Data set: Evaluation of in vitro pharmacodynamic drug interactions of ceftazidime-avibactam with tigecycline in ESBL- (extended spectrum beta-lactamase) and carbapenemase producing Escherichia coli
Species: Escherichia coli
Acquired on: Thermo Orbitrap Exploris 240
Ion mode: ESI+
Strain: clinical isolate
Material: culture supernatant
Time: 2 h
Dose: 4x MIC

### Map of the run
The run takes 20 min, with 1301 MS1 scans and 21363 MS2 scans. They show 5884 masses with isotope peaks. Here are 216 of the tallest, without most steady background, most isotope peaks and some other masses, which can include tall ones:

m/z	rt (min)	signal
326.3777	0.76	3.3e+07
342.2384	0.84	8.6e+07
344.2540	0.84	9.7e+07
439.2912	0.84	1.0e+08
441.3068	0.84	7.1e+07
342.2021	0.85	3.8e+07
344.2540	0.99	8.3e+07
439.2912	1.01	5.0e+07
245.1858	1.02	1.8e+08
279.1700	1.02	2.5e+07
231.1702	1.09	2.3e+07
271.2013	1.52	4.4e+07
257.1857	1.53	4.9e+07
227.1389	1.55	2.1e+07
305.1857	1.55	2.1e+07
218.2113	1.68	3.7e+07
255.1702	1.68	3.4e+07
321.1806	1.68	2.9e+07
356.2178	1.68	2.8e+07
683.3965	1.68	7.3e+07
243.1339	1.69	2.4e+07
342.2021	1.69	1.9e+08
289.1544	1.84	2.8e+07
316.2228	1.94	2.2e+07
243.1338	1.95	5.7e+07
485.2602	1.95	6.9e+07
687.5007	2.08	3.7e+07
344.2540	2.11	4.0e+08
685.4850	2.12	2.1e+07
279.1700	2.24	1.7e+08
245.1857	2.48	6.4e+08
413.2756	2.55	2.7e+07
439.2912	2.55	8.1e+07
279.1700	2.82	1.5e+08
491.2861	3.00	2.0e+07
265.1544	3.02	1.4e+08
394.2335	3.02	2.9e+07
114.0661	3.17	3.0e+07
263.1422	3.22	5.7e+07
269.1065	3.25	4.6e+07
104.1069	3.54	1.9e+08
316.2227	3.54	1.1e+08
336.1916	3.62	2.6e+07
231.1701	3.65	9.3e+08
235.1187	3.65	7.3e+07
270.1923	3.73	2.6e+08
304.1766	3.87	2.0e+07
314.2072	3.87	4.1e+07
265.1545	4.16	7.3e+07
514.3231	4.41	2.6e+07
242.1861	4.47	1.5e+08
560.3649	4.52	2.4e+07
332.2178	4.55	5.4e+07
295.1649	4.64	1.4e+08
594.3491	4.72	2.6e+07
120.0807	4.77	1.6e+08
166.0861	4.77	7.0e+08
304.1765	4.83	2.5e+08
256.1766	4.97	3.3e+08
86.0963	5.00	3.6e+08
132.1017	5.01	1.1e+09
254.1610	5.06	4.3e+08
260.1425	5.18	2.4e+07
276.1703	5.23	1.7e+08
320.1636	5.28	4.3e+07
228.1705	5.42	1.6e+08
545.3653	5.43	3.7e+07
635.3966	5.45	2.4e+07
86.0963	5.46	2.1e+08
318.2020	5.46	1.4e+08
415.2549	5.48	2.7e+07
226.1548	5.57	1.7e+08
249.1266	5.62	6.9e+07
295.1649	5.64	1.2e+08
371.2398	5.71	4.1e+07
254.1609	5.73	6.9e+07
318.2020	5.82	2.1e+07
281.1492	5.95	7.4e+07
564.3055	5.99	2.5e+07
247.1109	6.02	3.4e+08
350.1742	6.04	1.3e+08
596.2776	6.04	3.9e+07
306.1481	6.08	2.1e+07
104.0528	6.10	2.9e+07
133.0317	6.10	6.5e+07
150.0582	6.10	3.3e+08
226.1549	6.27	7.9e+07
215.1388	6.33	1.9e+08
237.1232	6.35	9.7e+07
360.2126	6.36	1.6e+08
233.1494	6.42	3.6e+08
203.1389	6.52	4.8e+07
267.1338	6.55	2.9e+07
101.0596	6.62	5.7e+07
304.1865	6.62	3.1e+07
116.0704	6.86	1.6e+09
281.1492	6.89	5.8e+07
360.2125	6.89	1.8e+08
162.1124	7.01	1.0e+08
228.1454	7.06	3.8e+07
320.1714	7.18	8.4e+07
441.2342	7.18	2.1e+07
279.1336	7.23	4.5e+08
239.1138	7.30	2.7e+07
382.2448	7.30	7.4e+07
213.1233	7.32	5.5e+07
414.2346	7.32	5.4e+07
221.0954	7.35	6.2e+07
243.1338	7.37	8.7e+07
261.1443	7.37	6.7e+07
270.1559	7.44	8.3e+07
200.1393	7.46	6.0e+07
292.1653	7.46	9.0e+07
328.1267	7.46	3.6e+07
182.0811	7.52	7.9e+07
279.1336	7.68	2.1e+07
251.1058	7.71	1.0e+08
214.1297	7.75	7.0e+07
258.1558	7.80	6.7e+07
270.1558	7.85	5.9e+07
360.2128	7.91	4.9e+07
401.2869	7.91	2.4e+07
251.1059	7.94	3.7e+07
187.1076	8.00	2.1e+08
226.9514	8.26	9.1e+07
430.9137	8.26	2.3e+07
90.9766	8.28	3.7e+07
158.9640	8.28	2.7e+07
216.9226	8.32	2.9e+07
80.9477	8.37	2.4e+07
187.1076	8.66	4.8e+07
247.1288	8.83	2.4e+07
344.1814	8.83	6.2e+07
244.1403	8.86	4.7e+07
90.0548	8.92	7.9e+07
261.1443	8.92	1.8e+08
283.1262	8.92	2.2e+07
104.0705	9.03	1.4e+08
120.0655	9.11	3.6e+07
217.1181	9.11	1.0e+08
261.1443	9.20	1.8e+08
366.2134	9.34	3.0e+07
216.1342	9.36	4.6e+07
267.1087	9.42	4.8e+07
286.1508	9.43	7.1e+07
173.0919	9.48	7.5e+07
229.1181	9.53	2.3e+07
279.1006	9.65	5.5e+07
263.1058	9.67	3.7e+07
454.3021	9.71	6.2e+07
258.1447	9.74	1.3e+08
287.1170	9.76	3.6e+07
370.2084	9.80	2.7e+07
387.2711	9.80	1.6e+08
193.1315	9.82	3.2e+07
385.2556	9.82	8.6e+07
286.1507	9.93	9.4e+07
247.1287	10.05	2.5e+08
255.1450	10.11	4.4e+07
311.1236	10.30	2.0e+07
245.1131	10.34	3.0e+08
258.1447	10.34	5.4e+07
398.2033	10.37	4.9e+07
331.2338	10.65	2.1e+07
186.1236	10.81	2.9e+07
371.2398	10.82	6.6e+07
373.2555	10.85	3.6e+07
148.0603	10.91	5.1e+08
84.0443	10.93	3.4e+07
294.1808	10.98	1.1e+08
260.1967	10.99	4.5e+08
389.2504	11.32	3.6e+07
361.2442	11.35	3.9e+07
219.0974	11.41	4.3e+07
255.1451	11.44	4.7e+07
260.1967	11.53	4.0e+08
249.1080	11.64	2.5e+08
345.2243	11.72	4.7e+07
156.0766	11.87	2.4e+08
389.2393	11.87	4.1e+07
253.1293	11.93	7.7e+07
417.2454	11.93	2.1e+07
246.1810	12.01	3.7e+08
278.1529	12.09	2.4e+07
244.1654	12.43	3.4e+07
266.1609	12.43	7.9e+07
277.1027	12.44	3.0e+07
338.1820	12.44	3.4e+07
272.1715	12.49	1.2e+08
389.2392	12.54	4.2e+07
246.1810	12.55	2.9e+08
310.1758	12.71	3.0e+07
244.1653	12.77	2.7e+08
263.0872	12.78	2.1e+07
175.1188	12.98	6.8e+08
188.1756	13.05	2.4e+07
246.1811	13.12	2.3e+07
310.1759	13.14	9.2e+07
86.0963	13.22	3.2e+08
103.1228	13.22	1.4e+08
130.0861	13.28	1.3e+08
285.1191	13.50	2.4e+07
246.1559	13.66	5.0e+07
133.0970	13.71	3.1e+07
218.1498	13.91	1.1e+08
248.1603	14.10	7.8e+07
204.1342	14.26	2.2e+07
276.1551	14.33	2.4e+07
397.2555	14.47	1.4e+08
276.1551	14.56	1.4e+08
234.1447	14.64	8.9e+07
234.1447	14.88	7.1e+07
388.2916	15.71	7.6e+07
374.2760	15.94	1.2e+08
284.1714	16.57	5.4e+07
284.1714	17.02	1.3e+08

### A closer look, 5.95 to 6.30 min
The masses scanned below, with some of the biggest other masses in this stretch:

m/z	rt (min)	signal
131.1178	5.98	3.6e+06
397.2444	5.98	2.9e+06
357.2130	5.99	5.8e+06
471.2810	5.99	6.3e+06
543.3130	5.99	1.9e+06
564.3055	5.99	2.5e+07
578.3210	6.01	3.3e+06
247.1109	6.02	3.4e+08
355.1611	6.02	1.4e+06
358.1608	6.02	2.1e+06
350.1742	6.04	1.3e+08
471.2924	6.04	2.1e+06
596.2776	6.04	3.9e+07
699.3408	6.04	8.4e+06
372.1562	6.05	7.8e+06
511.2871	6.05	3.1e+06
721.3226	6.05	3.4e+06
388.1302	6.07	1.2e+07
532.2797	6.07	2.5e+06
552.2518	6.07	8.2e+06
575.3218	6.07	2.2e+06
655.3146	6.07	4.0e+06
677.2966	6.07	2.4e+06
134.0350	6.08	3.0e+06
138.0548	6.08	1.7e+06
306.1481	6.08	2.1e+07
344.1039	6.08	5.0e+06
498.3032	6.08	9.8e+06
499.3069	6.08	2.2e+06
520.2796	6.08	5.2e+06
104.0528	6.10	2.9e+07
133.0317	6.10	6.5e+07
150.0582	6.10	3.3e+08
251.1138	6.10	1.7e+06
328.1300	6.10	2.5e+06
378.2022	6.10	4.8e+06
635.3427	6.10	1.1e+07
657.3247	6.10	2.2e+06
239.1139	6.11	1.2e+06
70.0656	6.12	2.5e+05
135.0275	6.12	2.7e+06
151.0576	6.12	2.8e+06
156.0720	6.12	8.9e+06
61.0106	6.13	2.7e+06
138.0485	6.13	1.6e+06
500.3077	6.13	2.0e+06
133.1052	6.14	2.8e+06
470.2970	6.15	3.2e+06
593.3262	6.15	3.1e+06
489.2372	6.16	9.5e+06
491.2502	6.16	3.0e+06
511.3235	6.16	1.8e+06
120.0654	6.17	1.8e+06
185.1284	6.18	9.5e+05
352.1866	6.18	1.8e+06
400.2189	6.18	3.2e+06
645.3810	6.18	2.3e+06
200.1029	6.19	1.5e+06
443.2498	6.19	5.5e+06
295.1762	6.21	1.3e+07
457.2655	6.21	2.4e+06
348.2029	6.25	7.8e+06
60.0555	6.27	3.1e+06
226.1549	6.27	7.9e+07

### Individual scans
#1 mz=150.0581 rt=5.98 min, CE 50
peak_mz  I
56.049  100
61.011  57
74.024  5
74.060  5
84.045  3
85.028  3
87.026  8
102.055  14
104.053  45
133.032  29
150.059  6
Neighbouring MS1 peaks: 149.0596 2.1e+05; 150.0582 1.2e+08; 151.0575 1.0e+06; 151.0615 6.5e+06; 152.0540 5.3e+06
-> [M+H]+, C5H11NO2S, CSCCC(N)C(=O)O, Methionine [level 2]

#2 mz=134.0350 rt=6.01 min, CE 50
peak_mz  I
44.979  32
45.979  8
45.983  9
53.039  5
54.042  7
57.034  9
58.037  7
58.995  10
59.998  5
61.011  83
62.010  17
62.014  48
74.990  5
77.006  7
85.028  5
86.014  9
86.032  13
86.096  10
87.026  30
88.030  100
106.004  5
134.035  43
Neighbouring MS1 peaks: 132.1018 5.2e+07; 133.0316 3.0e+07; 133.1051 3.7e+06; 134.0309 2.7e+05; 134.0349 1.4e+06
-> Precursor loses CH2O2 to 88.030, CH4S to 86.032. Small ions: 85.028 C4H5O2+, 57.034 C3H5O+, 53.039 C4H5+. No confident formula. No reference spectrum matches.

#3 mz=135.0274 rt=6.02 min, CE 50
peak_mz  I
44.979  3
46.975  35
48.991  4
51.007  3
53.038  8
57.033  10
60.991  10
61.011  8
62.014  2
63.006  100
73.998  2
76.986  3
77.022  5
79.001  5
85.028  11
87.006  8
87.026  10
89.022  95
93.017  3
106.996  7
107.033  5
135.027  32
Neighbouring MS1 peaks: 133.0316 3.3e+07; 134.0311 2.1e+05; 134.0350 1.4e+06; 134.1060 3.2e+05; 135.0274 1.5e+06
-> Precursor loses CH2O2 to 89.022. Small ions: 85.028 C4H5O2+, 57.033 C3H5O+. No confident formula. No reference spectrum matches.

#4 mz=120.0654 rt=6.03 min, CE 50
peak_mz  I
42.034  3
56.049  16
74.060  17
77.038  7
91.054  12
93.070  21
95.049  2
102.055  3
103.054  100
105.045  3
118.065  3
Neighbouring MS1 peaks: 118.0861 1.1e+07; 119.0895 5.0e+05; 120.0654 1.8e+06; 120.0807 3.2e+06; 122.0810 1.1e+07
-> The ion is C4H10NO3+. The spectrum may be mixed.

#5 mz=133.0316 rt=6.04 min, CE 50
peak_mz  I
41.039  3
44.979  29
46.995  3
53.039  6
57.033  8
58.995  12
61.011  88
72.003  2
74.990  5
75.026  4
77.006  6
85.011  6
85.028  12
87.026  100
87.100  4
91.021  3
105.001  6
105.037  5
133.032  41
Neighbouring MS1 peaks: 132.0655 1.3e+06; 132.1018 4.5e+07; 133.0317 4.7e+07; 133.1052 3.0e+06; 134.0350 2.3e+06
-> Elutes with scan 1, and together they fit one molecule, C5H11NO2S, as [M+H]+ there and [M+H-NH3]+ here. That would make the ion C5H9O2S+.

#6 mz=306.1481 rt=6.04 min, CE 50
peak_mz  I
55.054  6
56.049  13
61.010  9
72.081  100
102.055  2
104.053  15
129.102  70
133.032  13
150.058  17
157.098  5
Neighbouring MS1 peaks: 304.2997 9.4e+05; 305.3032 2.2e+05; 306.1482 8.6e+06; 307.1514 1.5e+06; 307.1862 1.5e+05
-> Likely formula C12H23N3O4S ([M+H]+, ion C12H24N3O4S+). Likely class: Carboxylic acids and derivatives.
Ranked candidates for C12H23N3O4S [M+H]+: Val-Gly-Met, CSCCC(NC(=O)CNC(=O)C(N)C(C)C)C(=O)O: 0.23 | Gly-Val-Met, CSCCC(NC(=O)C(NC(=O)CN)C(C)C)C(=O)O: 0.10 | other: 0.67

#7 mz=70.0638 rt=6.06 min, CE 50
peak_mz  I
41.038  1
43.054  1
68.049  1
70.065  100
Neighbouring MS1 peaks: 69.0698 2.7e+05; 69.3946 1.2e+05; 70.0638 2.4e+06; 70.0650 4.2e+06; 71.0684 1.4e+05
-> Precursor loses HCN to 43.054. Ion formula probably C4H8N+.

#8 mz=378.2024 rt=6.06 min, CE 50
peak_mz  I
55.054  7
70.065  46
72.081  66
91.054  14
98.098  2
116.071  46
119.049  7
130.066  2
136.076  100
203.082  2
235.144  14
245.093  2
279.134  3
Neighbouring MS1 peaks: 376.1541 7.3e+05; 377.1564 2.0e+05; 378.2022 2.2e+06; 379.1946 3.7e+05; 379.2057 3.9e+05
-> [M+H]+ of C19H27N3O5; a weak lead is Val-Tyr-Pro, CC(C)C(N)C(=O)NC(Cc1ccc(O)cc1)C(=O)N1CCCC1C(=O)O or something close to it. Likely class: Carboxylic acids and derivatives.

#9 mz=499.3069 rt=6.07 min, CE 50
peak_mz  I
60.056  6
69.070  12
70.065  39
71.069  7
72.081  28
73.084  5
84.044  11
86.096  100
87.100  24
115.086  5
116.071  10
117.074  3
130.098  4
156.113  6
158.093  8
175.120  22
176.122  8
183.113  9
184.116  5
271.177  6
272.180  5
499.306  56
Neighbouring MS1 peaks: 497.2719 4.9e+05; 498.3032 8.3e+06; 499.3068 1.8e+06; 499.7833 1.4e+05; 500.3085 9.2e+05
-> The ion is C22H40N7O6+. The selected precursor is its M+1 isotope peak.

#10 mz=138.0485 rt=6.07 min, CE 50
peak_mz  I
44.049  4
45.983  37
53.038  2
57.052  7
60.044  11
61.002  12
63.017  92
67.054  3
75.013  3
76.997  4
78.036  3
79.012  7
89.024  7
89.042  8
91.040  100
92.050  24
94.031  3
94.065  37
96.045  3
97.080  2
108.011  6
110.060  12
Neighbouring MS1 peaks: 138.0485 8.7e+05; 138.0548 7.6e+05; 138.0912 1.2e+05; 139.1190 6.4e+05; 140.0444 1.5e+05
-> Precursor loses C2H5NO2 to 63.017. No confident formula. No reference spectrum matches. The spectrum may be mixed.

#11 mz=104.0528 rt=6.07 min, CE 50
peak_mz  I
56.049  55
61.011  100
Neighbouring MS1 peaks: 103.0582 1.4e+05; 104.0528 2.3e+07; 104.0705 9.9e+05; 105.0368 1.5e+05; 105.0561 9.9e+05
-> Appears at about the same time as scan 1, whose fragments include this mass, so it may be a piece formed before the scan. Going by this scan only: Precursor loses CH4S to 56.049. The ion is C4H10NS+. May be an in-source fragment.

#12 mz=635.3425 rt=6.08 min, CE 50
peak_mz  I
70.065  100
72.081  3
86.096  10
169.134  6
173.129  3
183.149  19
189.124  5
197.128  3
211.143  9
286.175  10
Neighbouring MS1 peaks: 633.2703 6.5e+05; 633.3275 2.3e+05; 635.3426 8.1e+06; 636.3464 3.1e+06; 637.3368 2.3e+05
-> Small ions: 169.134 C9H17N2O+, 86.096 C5H12N+, 70.065 C4H8N+. Commonly read as 70.065 (proline immonium), though other structures fit. No confident formula. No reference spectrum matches.

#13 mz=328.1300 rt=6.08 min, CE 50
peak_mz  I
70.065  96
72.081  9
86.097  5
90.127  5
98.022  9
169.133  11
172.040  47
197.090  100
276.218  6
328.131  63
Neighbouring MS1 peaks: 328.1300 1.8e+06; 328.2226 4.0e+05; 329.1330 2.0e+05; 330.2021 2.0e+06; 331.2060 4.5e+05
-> Elutes with scan 6, and together they fit one molecule, C12H23N3O4S, as [M+H]+ there and [M+Na]+ here. So this ion is probably C12H23N3NaO4S+.
Ranked candidates for C12H23N3O4S [M+Na]+: Gly-Val-Met, CSCCC(NC(=O)C(NC(=O)CN)C(C)C)C(=O)O: 0.14 | Val-Gly-Met, CSCCC(NC(=O)CNC(=O)C(N)C(C)C)C(=O)O: 0.03 | other: 0.83

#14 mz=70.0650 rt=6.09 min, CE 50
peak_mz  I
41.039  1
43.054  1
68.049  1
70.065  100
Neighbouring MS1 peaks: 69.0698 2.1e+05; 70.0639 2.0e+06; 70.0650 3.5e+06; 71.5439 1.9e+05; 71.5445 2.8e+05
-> Appears at about the same time as scan 8, whose fragments include this mass, so it may be a piece broken off in the ion source. Going by this scan only: Precursor loses HCN to 43.054. The ion is C4H8N+. May be an in-source fragment.

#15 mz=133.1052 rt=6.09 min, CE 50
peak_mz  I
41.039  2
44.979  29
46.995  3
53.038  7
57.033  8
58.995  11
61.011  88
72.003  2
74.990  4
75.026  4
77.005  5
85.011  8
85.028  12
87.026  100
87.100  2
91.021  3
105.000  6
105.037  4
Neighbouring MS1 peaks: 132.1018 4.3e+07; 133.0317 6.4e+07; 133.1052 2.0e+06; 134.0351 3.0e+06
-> The ion is C6H14NO2+. The selected precursor is its M+1 isotope peak. The spectrum may be mixed.

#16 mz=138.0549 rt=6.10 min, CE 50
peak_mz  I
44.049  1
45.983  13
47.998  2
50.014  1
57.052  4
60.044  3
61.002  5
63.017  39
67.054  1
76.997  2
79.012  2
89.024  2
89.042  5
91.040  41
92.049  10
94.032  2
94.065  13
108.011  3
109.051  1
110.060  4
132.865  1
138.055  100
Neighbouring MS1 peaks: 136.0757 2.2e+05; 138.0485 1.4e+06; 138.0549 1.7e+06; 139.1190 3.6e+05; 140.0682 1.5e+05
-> Precursor loses CO2 to 94.065, CH2O2 to 92.049. The ion is C7H8NO2+.

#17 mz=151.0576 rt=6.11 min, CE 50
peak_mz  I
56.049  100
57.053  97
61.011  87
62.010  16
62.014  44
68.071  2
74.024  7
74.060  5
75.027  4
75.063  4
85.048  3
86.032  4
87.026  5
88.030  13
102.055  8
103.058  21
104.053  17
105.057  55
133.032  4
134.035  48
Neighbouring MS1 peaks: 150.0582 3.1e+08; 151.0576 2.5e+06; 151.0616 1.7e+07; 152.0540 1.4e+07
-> Small ions: 74.060 C3H8NO+, 74.024 C2H4NO2+, 56.049 C3H6N+. No confident formula. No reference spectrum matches. The spectrum may be mixed.

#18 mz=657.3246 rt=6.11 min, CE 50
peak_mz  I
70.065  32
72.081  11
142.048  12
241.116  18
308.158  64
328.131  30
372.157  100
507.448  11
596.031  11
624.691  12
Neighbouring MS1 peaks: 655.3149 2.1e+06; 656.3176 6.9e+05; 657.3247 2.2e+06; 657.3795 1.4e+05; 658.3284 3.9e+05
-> Small ions: 72.081 C4H10N+, 70.065 C4H8N+. Commonly read as 70.065 (proline immonium), though other structures fit. No confident formula. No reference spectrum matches.

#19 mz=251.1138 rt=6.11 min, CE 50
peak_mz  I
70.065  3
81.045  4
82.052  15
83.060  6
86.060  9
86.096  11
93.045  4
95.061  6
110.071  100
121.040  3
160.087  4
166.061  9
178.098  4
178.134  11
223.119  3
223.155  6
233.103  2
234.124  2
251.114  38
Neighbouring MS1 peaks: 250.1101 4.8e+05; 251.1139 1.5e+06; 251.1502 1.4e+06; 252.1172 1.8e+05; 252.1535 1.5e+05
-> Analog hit: Cyclo(his-pro) | O=C1NC(Cc2cnc[nH]2)C(=O)N2CCCC12 | [M+H]+ | delta +15.9949 | +O. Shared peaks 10, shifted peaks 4. So [M+H]+ of C11H14N4O3. Suggests an extra oxygen (hydroxylated or oxidized form). The scaffold is a hypothesis.

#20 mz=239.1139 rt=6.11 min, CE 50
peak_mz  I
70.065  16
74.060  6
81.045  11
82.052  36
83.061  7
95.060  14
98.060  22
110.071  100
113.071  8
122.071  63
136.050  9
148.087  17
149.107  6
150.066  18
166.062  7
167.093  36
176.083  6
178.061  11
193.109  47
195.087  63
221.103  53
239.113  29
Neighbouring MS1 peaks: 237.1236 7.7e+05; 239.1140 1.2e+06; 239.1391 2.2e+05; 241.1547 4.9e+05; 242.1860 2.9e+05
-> The ion is C10H15N4O3+. May be an in-source fragment.

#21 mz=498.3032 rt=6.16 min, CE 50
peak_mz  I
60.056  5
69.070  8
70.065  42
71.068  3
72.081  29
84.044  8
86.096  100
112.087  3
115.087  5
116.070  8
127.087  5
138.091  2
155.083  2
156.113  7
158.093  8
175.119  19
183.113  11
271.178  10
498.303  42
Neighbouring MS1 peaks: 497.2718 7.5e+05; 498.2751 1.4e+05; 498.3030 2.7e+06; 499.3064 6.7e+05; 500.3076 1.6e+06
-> The ion is C22H40N7O6+. Likely class: Polypeptides.

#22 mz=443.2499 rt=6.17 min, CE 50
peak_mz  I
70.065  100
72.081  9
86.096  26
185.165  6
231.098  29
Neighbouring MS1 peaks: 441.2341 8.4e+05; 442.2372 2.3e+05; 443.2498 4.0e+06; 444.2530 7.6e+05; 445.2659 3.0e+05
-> Likely formula C20H34N4O7 ([M+H]+, ion C20H35N4O7+).
Ranked candidates for C20H34N4O7 [M+H]+: CCC(C)C(N)C(=O)NC(C(=O)N1CCCC1C(=O)NC(CC(=O)O)C(=O)O)C(C)C (in silico): 0.08 | CCC(C)C(NC(=O)C(N)C(C)C)C(=O)N1CCCC1C(=O)NC(CC(=O)O)C(=O)O (in silico): 0.03 | other: 0.89

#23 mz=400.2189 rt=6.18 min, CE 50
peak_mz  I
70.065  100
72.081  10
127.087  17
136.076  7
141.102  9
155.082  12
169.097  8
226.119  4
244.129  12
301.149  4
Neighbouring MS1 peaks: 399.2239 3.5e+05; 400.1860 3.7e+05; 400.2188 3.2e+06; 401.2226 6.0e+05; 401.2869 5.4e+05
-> Likely formula C17H29N5O6 ([M+H]+, ion C17H30N5O6+).
Ranked candidates for C17H29N5O6 [M+H]+: CC(NC(=O)C1CCCN1C(=O)CNC(=O)C(N)C(C)C)C(=O)NCC(=O)O (in silico): 0.20 | other: 0.80

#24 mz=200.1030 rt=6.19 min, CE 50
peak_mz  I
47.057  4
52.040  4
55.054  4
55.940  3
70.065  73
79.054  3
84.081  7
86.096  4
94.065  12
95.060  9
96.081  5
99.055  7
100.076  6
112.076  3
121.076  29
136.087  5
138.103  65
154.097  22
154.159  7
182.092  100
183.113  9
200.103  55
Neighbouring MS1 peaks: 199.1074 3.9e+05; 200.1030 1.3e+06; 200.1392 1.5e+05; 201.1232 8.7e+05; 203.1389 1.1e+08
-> Likely formula C8H13N3O3 ([M+H]+, ion C8H14N3O3+). Likely class: Carboxylic acids and derivatives.

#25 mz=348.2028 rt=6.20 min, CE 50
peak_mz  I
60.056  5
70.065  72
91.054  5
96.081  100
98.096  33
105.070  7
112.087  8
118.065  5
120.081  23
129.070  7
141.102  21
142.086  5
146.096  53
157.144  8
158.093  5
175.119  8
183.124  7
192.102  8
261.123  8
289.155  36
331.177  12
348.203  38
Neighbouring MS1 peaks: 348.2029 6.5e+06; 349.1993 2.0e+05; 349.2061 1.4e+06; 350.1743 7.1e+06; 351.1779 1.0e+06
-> The ion is C17H26N5O3+. Likely class: Carboxylic acids and derivatives.

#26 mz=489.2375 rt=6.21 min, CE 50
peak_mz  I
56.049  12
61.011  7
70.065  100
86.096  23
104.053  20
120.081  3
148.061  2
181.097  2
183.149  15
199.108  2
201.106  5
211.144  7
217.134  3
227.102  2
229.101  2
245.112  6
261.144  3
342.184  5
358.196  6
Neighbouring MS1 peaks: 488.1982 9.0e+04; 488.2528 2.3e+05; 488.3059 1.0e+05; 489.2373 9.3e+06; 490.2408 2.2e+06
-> Likely formula C21H36N4O7S ([M+H]+, ion C21H37N4O7S+). Likely class: Polypeptides.
Ranked candidates for C21H36N4O7S [M+H]+: CCC(C)C(NC(=O)C1CCCN1C(=O)C(N)CCSC)C(=O)NC(CCC(=O)O)C(=O)O (in silico): 0.15 | other: 0.85

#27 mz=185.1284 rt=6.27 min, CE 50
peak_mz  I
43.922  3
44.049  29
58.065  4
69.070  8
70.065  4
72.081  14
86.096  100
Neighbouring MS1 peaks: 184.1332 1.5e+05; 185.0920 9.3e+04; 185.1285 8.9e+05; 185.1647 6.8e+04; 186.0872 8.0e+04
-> The ion is C9H17N2O2+. Likely class: Carboxylic acids and derivatives.

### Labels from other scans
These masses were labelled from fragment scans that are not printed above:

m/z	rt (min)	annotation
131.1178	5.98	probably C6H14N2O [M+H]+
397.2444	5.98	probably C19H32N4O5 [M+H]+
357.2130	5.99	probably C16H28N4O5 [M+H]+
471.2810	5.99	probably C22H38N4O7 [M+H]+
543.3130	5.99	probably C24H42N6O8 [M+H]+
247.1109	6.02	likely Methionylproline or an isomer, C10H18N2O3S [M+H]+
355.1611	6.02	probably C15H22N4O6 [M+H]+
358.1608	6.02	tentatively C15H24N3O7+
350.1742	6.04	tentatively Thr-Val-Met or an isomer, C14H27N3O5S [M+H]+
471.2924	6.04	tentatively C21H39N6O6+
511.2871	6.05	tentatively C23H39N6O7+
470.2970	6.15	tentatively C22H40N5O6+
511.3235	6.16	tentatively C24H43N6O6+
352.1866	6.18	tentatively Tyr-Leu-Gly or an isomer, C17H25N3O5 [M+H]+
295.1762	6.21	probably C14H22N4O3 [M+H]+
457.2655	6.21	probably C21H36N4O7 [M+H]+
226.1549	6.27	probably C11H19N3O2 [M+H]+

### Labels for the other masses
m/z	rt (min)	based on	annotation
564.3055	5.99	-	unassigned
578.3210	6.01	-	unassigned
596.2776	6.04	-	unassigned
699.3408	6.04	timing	probably [2M+H]+ of the molecule that gives 350.1742 (tentatively Thr-Val-Met or an isomer)
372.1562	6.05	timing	probably [M+Na]+ of the molecule that gives 350.1742 (tentatively Thr-Val-Met or an isomer)
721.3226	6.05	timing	probably [2M+Na]+ of the molecule that gives 350.1742 (tentatively Thr-Val-Met or an isomer)
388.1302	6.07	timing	probably [M+K]+ of the molecule that gives 350.1742 (tentatively Thr-Val-Met or an isomer)
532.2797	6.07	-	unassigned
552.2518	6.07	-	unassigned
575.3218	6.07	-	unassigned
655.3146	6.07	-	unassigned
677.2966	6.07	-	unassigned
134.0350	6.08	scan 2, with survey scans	probably an isotope peak of 133.0317
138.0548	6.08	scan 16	probably C7H8NO2+
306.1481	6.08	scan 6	probably C12H23N3O4S [M+H]+
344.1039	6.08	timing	probably [M+K]+ of the molecule that gives 306.1481 (C12H23N3O4S)
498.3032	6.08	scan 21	C22H40N7O6+
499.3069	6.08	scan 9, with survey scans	probably an isotope peak of 498.3032
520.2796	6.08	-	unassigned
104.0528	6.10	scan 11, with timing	C4H10NS+, probably an in-source fragment of the molecule that gives 150.0582 (putatively Methionine)
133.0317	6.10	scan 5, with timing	probably [M+H-NH3]+ of the molecule that gives 150.0582 (putatively Methionine)
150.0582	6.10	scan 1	putatively Methionine, C5H11NO2S [M+H]+
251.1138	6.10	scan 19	probably C11H14N4O3 [M+H]+
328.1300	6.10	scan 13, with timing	probably [M+Na]+ of the molecule that gives 306.1481 (C12H23N3O4S)
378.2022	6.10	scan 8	tentatively Val-Tyr-Pro or an isomer, C19H27N3O5 [M+H]+
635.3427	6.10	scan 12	unassigned
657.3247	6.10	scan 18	unassigned
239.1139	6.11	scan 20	C10H15N4O3+
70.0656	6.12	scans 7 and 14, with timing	C4H8N+, probably an in-source fragment of the molecule that gives 378.2022 (tentatively Val-Tyr-Pro or an isomer)
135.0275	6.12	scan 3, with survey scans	probably an isotope peak of 133.0317
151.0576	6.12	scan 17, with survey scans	probably an isotope peak of 150.0582
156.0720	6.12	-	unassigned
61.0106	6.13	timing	probably an in-source fragment of the molecule that gives 150.0582 (putatively Methionine)
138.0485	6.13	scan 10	unassigned
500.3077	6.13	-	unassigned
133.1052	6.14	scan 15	perhaps an isotope peak of C6H14NO2+
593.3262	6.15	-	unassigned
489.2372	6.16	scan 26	probably C21H36N4O7S [M+H]+
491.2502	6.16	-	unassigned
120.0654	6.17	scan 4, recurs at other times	probably C4H10NO3+ (the spectrum may be mixed) (perhaps background, or a peak's tail)
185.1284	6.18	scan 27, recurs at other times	C9H17N2O2+ (perhaps background, or a peak's tail)
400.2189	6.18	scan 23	probably C17H29N5O6 [M+H]+
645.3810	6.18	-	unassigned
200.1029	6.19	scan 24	probably C8H13N3O3 [M+H]+
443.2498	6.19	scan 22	probably C20H34N4O7 [M+H]+
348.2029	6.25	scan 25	C17H26N5O3+
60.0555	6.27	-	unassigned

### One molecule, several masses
- At 6.04 min, 5 masses probably come from one molecule, tentatively Thr-Val-Met or an isomer (C14H27N3O5S): 350.1742 [M+H]+, 372.1562 [M+Na]+, 388.1302 [M+K]+, 699.3408 [2M+H]+ and 721.3226 [2M+Na]+.
- At 6.08 min, 3 masses probably come from one molecule, C12H23N3O4S: 306.1481 [M+H]+, 328.1300 [M+Na]+ and 344.1039 [M+K]+.
- At 6.10 min, 4 masses probably come from one molecule, putatively Methionine (C5H11NO2S): 150.0582 [M+H]+, 133.0317 [M+H-NH3]+, 61.0106 fragment and 104.0528 fragment.
- At 6.10 min, 2 masses probably come from one molecule, tentatively Val-Tyr-Pro or an isomer (C19H27N3O5): 378.2022 [M+H]+ and 70.0656 fragment.